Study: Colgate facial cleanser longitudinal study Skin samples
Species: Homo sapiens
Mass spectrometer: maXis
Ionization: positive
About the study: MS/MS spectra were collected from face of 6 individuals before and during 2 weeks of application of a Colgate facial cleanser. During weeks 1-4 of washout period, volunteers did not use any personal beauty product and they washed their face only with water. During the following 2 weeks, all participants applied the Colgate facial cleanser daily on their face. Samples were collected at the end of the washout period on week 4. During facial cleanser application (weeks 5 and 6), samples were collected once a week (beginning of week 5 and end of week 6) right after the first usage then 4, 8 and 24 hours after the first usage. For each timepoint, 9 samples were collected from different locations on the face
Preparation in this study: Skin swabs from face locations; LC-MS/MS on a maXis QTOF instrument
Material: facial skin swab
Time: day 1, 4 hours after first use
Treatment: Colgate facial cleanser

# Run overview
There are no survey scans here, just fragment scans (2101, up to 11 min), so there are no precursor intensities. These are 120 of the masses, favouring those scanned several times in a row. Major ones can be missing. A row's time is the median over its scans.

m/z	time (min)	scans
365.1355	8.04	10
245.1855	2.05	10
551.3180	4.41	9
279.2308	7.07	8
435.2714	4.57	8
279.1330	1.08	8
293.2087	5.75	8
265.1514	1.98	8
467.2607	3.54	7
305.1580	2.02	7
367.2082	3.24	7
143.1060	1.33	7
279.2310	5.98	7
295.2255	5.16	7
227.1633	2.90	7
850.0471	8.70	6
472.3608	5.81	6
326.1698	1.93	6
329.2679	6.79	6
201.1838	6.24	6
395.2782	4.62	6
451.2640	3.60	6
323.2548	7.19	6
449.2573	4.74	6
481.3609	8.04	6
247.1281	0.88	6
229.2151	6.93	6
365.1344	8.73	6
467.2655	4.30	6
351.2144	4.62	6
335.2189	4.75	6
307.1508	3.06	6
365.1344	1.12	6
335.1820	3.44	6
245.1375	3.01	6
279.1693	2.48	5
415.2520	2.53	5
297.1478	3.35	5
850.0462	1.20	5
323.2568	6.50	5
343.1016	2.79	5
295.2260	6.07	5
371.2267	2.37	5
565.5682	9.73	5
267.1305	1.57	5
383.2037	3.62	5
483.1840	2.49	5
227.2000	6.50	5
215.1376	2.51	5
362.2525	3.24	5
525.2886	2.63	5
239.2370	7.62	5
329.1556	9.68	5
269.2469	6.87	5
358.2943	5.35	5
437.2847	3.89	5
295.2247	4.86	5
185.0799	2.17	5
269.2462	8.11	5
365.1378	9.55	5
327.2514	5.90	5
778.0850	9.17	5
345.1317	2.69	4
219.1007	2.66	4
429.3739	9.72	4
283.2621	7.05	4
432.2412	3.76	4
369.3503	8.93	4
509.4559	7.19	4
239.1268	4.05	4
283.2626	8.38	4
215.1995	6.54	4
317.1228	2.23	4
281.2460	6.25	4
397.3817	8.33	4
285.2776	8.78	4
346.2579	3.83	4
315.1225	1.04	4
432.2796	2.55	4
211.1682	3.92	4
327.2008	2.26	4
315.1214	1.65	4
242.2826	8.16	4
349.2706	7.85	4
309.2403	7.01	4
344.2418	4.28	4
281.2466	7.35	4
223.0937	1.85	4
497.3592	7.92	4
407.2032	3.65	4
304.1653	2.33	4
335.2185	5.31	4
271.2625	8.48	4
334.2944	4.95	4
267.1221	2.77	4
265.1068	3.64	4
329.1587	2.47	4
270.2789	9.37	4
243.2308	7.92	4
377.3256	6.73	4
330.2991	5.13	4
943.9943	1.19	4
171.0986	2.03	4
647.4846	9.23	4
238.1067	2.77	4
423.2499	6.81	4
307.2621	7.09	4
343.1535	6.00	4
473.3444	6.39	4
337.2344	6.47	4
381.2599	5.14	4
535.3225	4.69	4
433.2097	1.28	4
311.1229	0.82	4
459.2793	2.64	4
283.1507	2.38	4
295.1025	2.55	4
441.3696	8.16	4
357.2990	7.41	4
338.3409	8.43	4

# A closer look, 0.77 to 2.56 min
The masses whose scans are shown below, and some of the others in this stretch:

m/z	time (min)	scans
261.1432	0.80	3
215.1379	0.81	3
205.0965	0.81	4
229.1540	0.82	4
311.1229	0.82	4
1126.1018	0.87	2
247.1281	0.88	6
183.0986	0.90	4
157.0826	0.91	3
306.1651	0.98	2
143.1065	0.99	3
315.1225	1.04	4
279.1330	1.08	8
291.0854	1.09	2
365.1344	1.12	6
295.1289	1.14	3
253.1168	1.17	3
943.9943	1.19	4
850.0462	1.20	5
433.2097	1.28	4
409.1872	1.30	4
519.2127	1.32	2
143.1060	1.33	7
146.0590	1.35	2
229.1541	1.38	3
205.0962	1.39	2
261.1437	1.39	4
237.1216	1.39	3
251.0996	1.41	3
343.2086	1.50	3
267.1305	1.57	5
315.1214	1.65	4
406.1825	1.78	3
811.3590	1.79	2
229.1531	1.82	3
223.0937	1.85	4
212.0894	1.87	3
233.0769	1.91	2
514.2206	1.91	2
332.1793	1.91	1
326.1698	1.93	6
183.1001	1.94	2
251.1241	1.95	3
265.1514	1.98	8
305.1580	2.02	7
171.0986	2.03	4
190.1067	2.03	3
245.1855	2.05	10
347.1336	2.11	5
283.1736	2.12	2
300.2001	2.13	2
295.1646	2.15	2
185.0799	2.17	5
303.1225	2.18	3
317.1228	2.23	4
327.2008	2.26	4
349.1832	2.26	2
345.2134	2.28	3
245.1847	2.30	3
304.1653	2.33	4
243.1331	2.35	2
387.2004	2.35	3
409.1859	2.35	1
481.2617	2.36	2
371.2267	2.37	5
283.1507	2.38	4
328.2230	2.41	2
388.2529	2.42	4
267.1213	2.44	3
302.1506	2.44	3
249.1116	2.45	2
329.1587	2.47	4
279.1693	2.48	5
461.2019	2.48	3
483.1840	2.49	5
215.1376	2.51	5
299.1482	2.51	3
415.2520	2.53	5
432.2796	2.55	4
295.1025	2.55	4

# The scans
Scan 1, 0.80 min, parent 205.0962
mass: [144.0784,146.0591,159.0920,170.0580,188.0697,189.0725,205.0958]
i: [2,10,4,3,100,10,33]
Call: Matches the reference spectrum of Tryptophan. Formula C11H12N2O2, ion [M+H]+, structure NC(Cc1c[nH]c2ccccc12)C(=O)O. The spectrum does not separate it from O=C(O)CNCc1c[nH]c2ccccc12. Belongs to Indoles and derivatives.
Fragment ions: 146.0591 = C9H8NO+ | 159.0920 = C10H11N2+ | 170.0580 = C11H8NO+ | 188.0697 = C11H10NO2+ | 205.0958 = C11H13N2O2+ precursor

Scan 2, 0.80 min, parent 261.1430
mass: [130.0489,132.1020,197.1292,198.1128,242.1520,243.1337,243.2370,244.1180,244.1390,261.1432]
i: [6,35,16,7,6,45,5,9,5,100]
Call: Likely formula C11H20N2O5 ([M+H]+, ion C11H21N2O5+). Estimated probability 0.90. Likely class: Carboxylic acids and derivatives.
Fragment ions: 130.0489 = C5H8NO3+ | 132.1020 = C6H14NO2+ | 198.1128 = C10H16NO3+ | 243.1337 = C11H19N2O4+ | 244.1180 = C11H18NO5+ | 261.1432 = C11H21N2O5+ precursor
Chance of each structure for C11H20N2O5 [M+H]+: gamma-Glutamylleucine, CC(C)CC(NC(=O)CCC(N)C(=O)O)C(=O)O (0.20) | gamma-Glu-Ile, CCC(C)C(NC(=O)CCC(N)C(=O)O)C(=O)O (0.06) | other (0.74)

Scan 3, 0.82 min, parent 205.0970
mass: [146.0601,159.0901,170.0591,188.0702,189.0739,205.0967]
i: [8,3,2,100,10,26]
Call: Composition C11H13N2O2+; not identified further. Estimated probability 1.00. Likely class: Indoles and derivatives.
Fragment ions: 146.0601 = C9H8NO+ | 188.0702 = C11H10NO2+ | 205.0967 = C11H13N2O2+ precursor

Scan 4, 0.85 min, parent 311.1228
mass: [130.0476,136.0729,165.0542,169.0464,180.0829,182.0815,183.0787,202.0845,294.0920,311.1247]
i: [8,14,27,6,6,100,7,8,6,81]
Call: C14H18N2O6, seen as [M+H]+; assigned to Glutamyltyrosine, NC(CCC(=O)NC(Cc1ccc(O)cc1)C(=O)O)C(=O)O. Estimated probability 0.94. Likely class: Carboxylic acids and derivatives.
Fragment ions: 165.0542 = C9H9O3+ | 182.0815 = C9H12NO3+ | 183.0787 = C13H11O+ | 202.0845 = C12H12NO2+ | 311.1247 = C14H19N2O6+ precursor
Chance of each structure for C14H18N2O6 [M+H]+: Glutamyltyrosine, NC(CCC(=O)NC(Cc1ccc(O)cc1)C(=O)O)C(=O)O (0.94) | other (0.06)

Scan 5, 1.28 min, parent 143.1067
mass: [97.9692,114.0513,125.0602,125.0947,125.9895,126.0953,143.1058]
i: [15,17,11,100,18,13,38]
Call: Likely formula C8H14O2 ([M+H]+, ion C8H15O2+). Estimated probability 0.92.
Fragment ions: 125.0947 = C8H13O+ | 143.1058 = C8H15O2+ precursor
Chance of each structure for C8H14O2 [M+H]+: gamma-Octanolactone, CCCCC1CCC(=O)O1 (0.19) | hex-2-enyl acetate, CCCC=CCOC(C)=O (0.05) | other (0.76)

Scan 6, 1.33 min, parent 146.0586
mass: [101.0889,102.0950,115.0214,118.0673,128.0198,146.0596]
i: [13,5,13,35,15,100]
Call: Ion formula probably C9H8NO+. A better scan would help confirm this.

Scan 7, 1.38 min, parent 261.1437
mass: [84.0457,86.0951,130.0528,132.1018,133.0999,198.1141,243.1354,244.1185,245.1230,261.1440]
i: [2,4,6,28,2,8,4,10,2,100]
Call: Tentative: gamma-Glutamylleucine (C11H20N2O5, [M+H]+), CC(C)CC(N=C(O)CCC(N)C(=O)O)C(=O)O, or a close isomer. (Organic acids and derivatives > Carboxylic acids and derivatives).
Fragment ions: 86.0951 = C5H12N+ | 132.1018 = C6H14NO2+ | 244.1185 = C11H18NO5+ | 261.1440 = C11H21N2O5+ precursor

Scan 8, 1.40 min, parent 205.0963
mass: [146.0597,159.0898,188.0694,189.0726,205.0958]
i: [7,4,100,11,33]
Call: Composition C11H13N2O2+; not identified further. Estimated probability 1.00. Likely class: Indoles and derivatives.
Fragment ions: 146.0597 = C9H8NO+ | 159.0898 = C10H11N2+ | 188.0694 = C11H10NO2+ | 205.0958 = C11H13N2O2+ precursor

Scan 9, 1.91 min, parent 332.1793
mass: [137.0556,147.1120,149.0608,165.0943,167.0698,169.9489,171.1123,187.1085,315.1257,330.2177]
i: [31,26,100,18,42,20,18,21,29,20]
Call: No confident match or formula.

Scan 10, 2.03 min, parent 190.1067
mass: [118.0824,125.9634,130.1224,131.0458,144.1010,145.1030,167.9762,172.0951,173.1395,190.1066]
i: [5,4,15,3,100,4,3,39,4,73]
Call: Composition C8H16NO4+; not identified further. Estimated probability 1.00. Likely class: Carboxylic acids and derivatives.
Fragment ions: 144.1010 = C7H14NO2+ | 172.0951 = C8H14NO3+ | 190.1066 = C8H16NO4+ precursor

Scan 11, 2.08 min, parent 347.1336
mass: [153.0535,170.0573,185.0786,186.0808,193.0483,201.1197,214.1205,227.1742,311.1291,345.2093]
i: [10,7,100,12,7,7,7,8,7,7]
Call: Likely formula C15H22O9 ([M+H]+, ion C15H23O9+). Estimated probability 0.96. Likely class: Organooxygen compounds.
Fragment ions: 153.0535 = C8H9O3+ | 185.0786 = C9H13O4+

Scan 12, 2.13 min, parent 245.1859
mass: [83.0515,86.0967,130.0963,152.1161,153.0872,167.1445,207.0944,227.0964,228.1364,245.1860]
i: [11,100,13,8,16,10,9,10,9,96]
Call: Likely formula C12H24N2O3 ([M+H]+, ion C12H25N2O3+). Estimated probability 0.91. Likely class: Carboxylic acids and derivatives.
Fragment ions: 86.0967 = C5H12N+ | 245.1860 = C12H25N2O3+ precursor
Chance of each structure for C12H24N2O3 [M+H]+: Leucylleucine, CC(C)CC(N)C(=O)NC(CC(C)C)C(=O)O (0.16) | H-Leu-Ile-OH, CCC(C)C(NC(=O)C(N)CC(C)C)C(=O)O (0.08) | 2-(2-aminohexanoylamino)-4-methylpentanoic acid, CCCCC(N)C(=O)NC(CC(C)C)C(=O)O (0.03) | H-Ile-Leu-OH, CCC(C)C(N)C(=O)NC(CC(C)C)C(=O)O (0.03) | other (0.70)

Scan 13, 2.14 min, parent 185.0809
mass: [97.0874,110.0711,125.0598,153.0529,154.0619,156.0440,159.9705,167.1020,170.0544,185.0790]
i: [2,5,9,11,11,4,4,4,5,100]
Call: Composition C9H13O4+; not identified further. Estimated probability 1.00. Likely class: Phenols. Possibly formed in the source.
Fragment ions: 125.0598 = C7H9O2+ | 153.0529 = C8H9O3+ | 185.0790 = C9H13O4+ precursor

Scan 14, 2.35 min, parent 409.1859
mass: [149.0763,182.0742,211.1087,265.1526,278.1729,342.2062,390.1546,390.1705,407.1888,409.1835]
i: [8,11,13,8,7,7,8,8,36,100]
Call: No confident match or formula.

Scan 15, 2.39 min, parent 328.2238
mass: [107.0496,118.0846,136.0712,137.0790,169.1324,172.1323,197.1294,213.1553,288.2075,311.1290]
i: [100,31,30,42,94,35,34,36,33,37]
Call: Low-mass fragments fit 118.0846 C5H12NO2+, 107.0496 C7H7O+.

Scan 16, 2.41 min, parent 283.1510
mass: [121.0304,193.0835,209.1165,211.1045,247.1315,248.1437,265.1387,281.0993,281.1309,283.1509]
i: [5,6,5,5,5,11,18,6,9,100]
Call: Losses from the precursor: H2O to 265.1387.

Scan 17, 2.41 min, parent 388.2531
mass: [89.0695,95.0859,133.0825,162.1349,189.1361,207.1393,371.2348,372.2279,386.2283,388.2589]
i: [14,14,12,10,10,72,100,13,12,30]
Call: Composition C16H38NO9+; not identified further. A better scan would help confirm this.

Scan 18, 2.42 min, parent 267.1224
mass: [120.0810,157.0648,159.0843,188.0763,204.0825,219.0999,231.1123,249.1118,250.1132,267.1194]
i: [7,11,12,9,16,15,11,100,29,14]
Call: Ion formula probably C14H19O5+. Estimated probability 0.84.
Fragment ions: 157.0648 = C11H9O+ | 219.0999 = C13H15O3+ | 249.1118 = C14H17O4+ | 267.1194 = C14H19O5+ precursor

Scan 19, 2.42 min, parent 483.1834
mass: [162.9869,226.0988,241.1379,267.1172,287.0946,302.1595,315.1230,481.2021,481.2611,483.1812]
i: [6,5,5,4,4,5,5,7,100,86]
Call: Composition C21H32NaO11+; not identified further. Another ion of the same compound would help confirm this.

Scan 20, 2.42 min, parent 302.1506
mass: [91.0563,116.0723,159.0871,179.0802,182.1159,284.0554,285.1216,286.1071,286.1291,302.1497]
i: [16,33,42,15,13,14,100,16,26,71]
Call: [M+H]+ of C16H19N3O3; probably trp-pro, NC(Cc1c[nH]c2ccccc12)C(=O)N1CCCC1C(=O)O or a near isomer. Estimated probability 0.75.
Fragment ions: 179.0802 = C9H11N2O2+ | 182.1159 = C10H16NO2+ | 285.1216 = C16H17N2O3+ | 302.1497 = C16H20N3O3+ precursor
Chance of each structure for C16H19N3O3 [M+H]+: trp-pro, NC(Cc1c[nH]c2ccccc12)C(=O)N1CCCC1C(=O)O (0.43) | other (0.57)

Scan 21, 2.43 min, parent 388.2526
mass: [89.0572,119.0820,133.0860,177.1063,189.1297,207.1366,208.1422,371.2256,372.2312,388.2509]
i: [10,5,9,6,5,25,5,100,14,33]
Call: [M+NH4]+ of C16H34O9, probably Octaethylene glycol, OCCOCCOCCOCCOCCOCCOCCOCCO. Estimated probability 0.85. Likely class: Organooxygen compounds. A better scan would help confirm this.
Fragment ions: 133.0860 = C6H13O3+ | 207.1366 = C13H19O2+ | 371.2256 = C16H35O9+ | 388.2509 = C16H38NO9+ precursor
Chance of each structure for C16H34O9 [M+NH4]+: Octaethylene glycol, OCCOCCOCCOCCOCCOCCOCCOCCO (0.85) | other (0.15)

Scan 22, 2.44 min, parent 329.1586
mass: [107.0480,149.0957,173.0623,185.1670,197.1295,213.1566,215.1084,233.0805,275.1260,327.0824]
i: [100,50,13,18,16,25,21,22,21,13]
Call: Ion formula probably C16H25O7+. Estimated probability 0.69.
Fragment ions: 107.0480 = C7H7O+ | 149.0957 = C10H13O+ | 233.0805 = C13H13O4+ | 275.1260 = C16H19O4+
Chance of each structure for C16H24O7 [M+H]+: Rhododendrin, CC(CCc1ccc(O)cc1)OC1OC(CO)C(O)C(O)C1O (0.32) | CC(CCc1ccc(O)cc1)OC1C(O)C(O)OC(CO)C1O (0.03) | CC(CCc1ccc(O)cc1)OC1C(CO)OC(O)C(O)C1O (0.03) | other (0.62)

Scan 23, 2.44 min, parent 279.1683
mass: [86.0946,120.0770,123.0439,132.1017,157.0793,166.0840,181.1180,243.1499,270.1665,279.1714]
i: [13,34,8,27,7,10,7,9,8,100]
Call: Ion formula probably C15H23N2O3+. Estimated probability 0.60. Likely class: Carboxylic acids and derivatives.
Fragment ions: 123.0439 = C7H7O2+ | 132.1017 = C6H14NO2+ | 243.1499 = C15H19N2O+ | 279.1714 = C15H23N2O3+ precursor

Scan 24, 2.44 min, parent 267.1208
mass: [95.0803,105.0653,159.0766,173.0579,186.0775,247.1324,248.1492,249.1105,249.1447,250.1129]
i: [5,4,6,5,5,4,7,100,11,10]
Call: Ion formula probably C14H19O5+. Estimated probability 0.60.
Fragment ions: 173.0579 = C11H9O2+ | 249.1105 = C14H17O4+

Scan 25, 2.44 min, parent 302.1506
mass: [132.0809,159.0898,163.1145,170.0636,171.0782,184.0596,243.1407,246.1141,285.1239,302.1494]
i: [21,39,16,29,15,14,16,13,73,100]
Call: [M+H]+ of C16H19N3O3; probably trp-pro, NC(Cc1c[nH]c2ccccc12)C(=O)N1CCCC1C(=O)O or a near isomer.

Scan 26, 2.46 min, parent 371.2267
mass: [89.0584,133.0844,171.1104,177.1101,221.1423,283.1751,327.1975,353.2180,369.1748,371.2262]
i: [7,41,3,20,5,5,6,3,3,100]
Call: Appears at about the same time as scan 21, and together they fit one molecule, C16H34O9, as [M+NH4]+ there and [M+H]+ here. The ion is then C16H35O9+.
Fragment ions: 89.0584 = C4H9O2+ | 133.0844 = C6H13O3+ | 177.1101 = C8H17O4+ | 283.1751 = C12H27O7+ | 327.1975 = C14H31O8+ | 353.2180 = C16H33O8+ | 371.2262 = C16H35O9+ precursor

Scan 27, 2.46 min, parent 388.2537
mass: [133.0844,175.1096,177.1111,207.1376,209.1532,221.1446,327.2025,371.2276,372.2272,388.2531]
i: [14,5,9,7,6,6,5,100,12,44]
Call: [M+NH4]+ of C16H34O9, probably Octaethylene glycol, OCCOCCOCCOCCOCCOCCOCCOCCO. Estimated probability 0.83. Likely class: Organooxygen compounds.
Fragment ions: 133.0844 = C6H13O3+ | 175.1096 = C12H15O+ | 177.1111 = C8H17O4+ | 207.1376 = C13H19O2+ | 209.1532 = C13H21O2+ | 371.2276 = C16H35O9+ | 388.2531 = C16H38NO9+ precursor
Chance of each structure for C16H34O9 [M+NH4]+: Octaethylene glycol, OCCOCCOCCOCCOCCOCCOCCOCCO (0.83) | other (0.17)

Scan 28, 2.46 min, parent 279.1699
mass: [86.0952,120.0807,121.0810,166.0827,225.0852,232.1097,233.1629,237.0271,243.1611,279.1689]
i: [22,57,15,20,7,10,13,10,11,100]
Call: Likely formula C15H22N2O3 ([M+H]+, ion C15H23N2O3+). Estimated probability 0.97. Likely class: Carboxylic acids and derivatives.
Fragment ions: 86.0952 = C5H12N+ | 120.0807 = C8H10N+ | 233.1629 = C14H21N2O+ | 279.1689 = C15H23N2O3+ precursor
Chance of each structure for C15H22N2O3 [M+H]+: H-Leu-Phe-OH, CC(C)CC(N)C(=O)NC(Cc1ccccc1)C(=O)O (0.15) | H-Ile-Phe, CCC(C)C(N)C(=O)NC(Cc1ccccc1)C(=O)O (0.05) | other (0.80)

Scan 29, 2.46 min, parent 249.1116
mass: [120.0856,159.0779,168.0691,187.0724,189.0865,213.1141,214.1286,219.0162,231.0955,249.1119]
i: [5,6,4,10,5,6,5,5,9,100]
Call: Composition C14H17O4+; not identified further.

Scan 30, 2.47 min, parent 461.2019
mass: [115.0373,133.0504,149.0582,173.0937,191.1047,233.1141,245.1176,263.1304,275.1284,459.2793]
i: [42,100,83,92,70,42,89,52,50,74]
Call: Composition C21H33O11+; not identified further. A better scan would help confirm this.

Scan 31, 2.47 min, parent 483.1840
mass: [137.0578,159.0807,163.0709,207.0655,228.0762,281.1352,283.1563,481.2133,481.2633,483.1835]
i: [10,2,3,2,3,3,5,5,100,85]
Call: Composition C21H32NaO11+; not identified further. Another ion of the same compound would help confirm this. Some main peaks are unassigned, so the spectrum may be mixed.

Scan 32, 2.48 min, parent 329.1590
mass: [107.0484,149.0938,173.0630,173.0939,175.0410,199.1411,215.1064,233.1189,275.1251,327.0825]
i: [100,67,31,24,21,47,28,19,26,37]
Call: Ion formula probably C16H25O7+. A better scan would help confirm this.

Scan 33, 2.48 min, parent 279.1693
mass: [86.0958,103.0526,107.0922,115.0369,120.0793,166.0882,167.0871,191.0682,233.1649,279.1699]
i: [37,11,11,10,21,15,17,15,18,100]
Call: Likely formula C15H22N2O3 ([M+H]+, ion C15H23N2O3+).

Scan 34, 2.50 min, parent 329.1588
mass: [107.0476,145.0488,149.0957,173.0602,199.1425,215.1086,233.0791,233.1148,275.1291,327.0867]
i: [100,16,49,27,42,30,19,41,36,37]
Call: Ion formula probably C16H25O7+. A better scan would help confirm this.

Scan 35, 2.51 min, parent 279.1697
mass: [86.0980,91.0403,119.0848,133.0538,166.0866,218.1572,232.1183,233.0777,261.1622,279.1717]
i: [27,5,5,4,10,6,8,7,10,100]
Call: Low-mass fragments fit 119.0848 C9H11+.

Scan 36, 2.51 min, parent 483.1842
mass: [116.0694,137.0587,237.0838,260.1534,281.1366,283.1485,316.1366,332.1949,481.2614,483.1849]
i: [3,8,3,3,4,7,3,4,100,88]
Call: Composition C21H32NaO11+; not identified further. Another ion of the same compound would help confirm this.

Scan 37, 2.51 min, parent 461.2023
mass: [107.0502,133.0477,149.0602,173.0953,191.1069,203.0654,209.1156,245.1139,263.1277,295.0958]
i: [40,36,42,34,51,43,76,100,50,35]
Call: Composition C21H33O11+; not identified further. A better scan would help confirm this. Some main peaks are unassigned, so the spectrum may be mixed.

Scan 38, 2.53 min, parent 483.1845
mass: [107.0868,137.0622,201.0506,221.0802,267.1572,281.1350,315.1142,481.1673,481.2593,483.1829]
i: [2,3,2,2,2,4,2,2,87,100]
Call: Composition C21H32NaO11+; not identified further. Another ion of the same compound would help confirm this.

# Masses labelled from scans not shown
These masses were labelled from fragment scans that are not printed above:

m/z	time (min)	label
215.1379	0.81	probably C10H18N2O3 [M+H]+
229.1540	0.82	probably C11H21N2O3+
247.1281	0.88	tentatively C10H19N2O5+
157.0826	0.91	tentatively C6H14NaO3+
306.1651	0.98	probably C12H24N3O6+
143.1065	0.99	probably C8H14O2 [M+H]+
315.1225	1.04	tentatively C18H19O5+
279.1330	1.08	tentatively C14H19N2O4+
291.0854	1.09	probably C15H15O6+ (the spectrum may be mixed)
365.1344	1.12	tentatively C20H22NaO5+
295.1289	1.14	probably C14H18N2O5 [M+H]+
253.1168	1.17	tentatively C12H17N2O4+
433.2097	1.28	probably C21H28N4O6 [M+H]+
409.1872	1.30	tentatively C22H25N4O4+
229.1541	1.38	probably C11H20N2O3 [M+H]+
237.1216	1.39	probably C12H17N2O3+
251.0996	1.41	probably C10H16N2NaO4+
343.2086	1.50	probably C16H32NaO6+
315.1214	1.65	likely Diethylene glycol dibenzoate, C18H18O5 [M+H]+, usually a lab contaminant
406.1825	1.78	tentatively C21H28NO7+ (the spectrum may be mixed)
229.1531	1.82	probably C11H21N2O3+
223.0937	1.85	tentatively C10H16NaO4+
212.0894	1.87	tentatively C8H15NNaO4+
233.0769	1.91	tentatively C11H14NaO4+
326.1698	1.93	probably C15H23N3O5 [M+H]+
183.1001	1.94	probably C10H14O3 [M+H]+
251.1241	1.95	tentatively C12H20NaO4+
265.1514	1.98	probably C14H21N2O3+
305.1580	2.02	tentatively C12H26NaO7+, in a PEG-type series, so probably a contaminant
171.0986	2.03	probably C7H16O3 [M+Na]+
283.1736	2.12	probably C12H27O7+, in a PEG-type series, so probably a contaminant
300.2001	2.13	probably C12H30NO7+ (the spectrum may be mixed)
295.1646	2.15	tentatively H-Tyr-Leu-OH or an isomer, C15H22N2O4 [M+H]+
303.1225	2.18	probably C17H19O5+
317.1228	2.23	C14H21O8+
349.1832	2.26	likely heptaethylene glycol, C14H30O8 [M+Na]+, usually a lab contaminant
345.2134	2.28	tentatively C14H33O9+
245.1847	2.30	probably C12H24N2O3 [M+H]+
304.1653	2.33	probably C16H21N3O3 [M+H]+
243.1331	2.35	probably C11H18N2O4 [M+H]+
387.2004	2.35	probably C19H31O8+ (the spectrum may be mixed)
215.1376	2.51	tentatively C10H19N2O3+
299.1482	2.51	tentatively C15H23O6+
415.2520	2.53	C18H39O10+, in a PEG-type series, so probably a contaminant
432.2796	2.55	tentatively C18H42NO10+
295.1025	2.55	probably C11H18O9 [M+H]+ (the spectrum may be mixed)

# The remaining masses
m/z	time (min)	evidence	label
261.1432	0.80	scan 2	probably C11H20N2O5 [M+H]+
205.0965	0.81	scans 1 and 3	putatively Tryptophan or an isomer, C11H12N2O2 [M+H]+
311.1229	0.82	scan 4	Glutamyltyrosine, C14H18N2O6 [M+H]+
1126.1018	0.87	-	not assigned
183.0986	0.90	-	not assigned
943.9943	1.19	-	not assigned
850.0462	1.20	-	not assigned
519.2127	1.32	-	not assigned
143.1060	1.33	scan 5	probably C8H14O2 [M+H]+
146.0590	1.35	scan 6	tentatively C9H8NO+
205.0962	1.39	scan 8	C11H13N2O2+
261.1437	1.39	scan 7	tentatively gamma-Glutamylleucine or an isomer, C11H20N2O5 [M+H]+
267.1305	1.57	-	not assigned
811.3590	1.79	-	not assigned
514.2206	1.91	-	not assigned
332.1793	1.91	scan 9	not assigned
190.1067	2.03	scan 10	C8H16NO4+
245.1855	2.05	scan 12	probably C12H24N2O3 [M+H]+
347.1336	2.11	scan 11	probably C15H22O9 [M+H]+
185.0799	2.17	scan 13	C9H13O4+
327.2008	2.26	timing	probably [M+H]+ of the molecule that gives 349.1832 (likely heptaethylene glycol), usually a lab contaminant
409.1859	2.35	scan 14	not assigned
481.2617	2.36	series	likely a PEG-type polymer or detergent, one of a series 44.026 Da apart in neutral mass
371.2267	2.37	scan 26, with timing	probably [M+H]+ of the molecule that gives 388.2529 (likely Octaethylene glycol), usually a lab contaminant
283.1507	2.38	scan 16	not assigned
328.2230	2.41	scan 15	not assigned
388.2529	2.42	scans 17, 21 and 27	likely Octaethylene glycol, C16H34O9 [M+NH4]+, usually a lab contaminant
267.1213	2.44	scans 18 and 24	tentatively C14H19O5+
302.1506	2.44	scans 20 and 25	likely trp-pro or an isomer, C16H19N3O3 [M+H]+
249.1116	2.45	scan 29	probably C14H17O4+
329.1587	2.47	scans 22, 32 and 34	tentatively C16H25O7+
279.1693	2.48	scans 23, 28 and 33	probably C15H22N2O3 [M+H]+
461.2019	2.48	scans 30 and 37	probably C21H33O11+
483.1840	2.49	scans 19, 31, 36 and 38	probably C21H32NaO11+

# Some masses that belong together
- At 2.26 min, 2 masses probably come from one molecule, likely heptaethylene glycol (C14H30O8), usually a lab contaminant: 349.1832 [M+Na]+ and 327.2008 [M+H]+.
- At 2.42 min, 2 masses probably come from one molecule, likely Octaethylene glycol (C16H34O9), usually a lab contaminant: 388.2529 [M+NH4]+ and 371.2267 [M+H]+.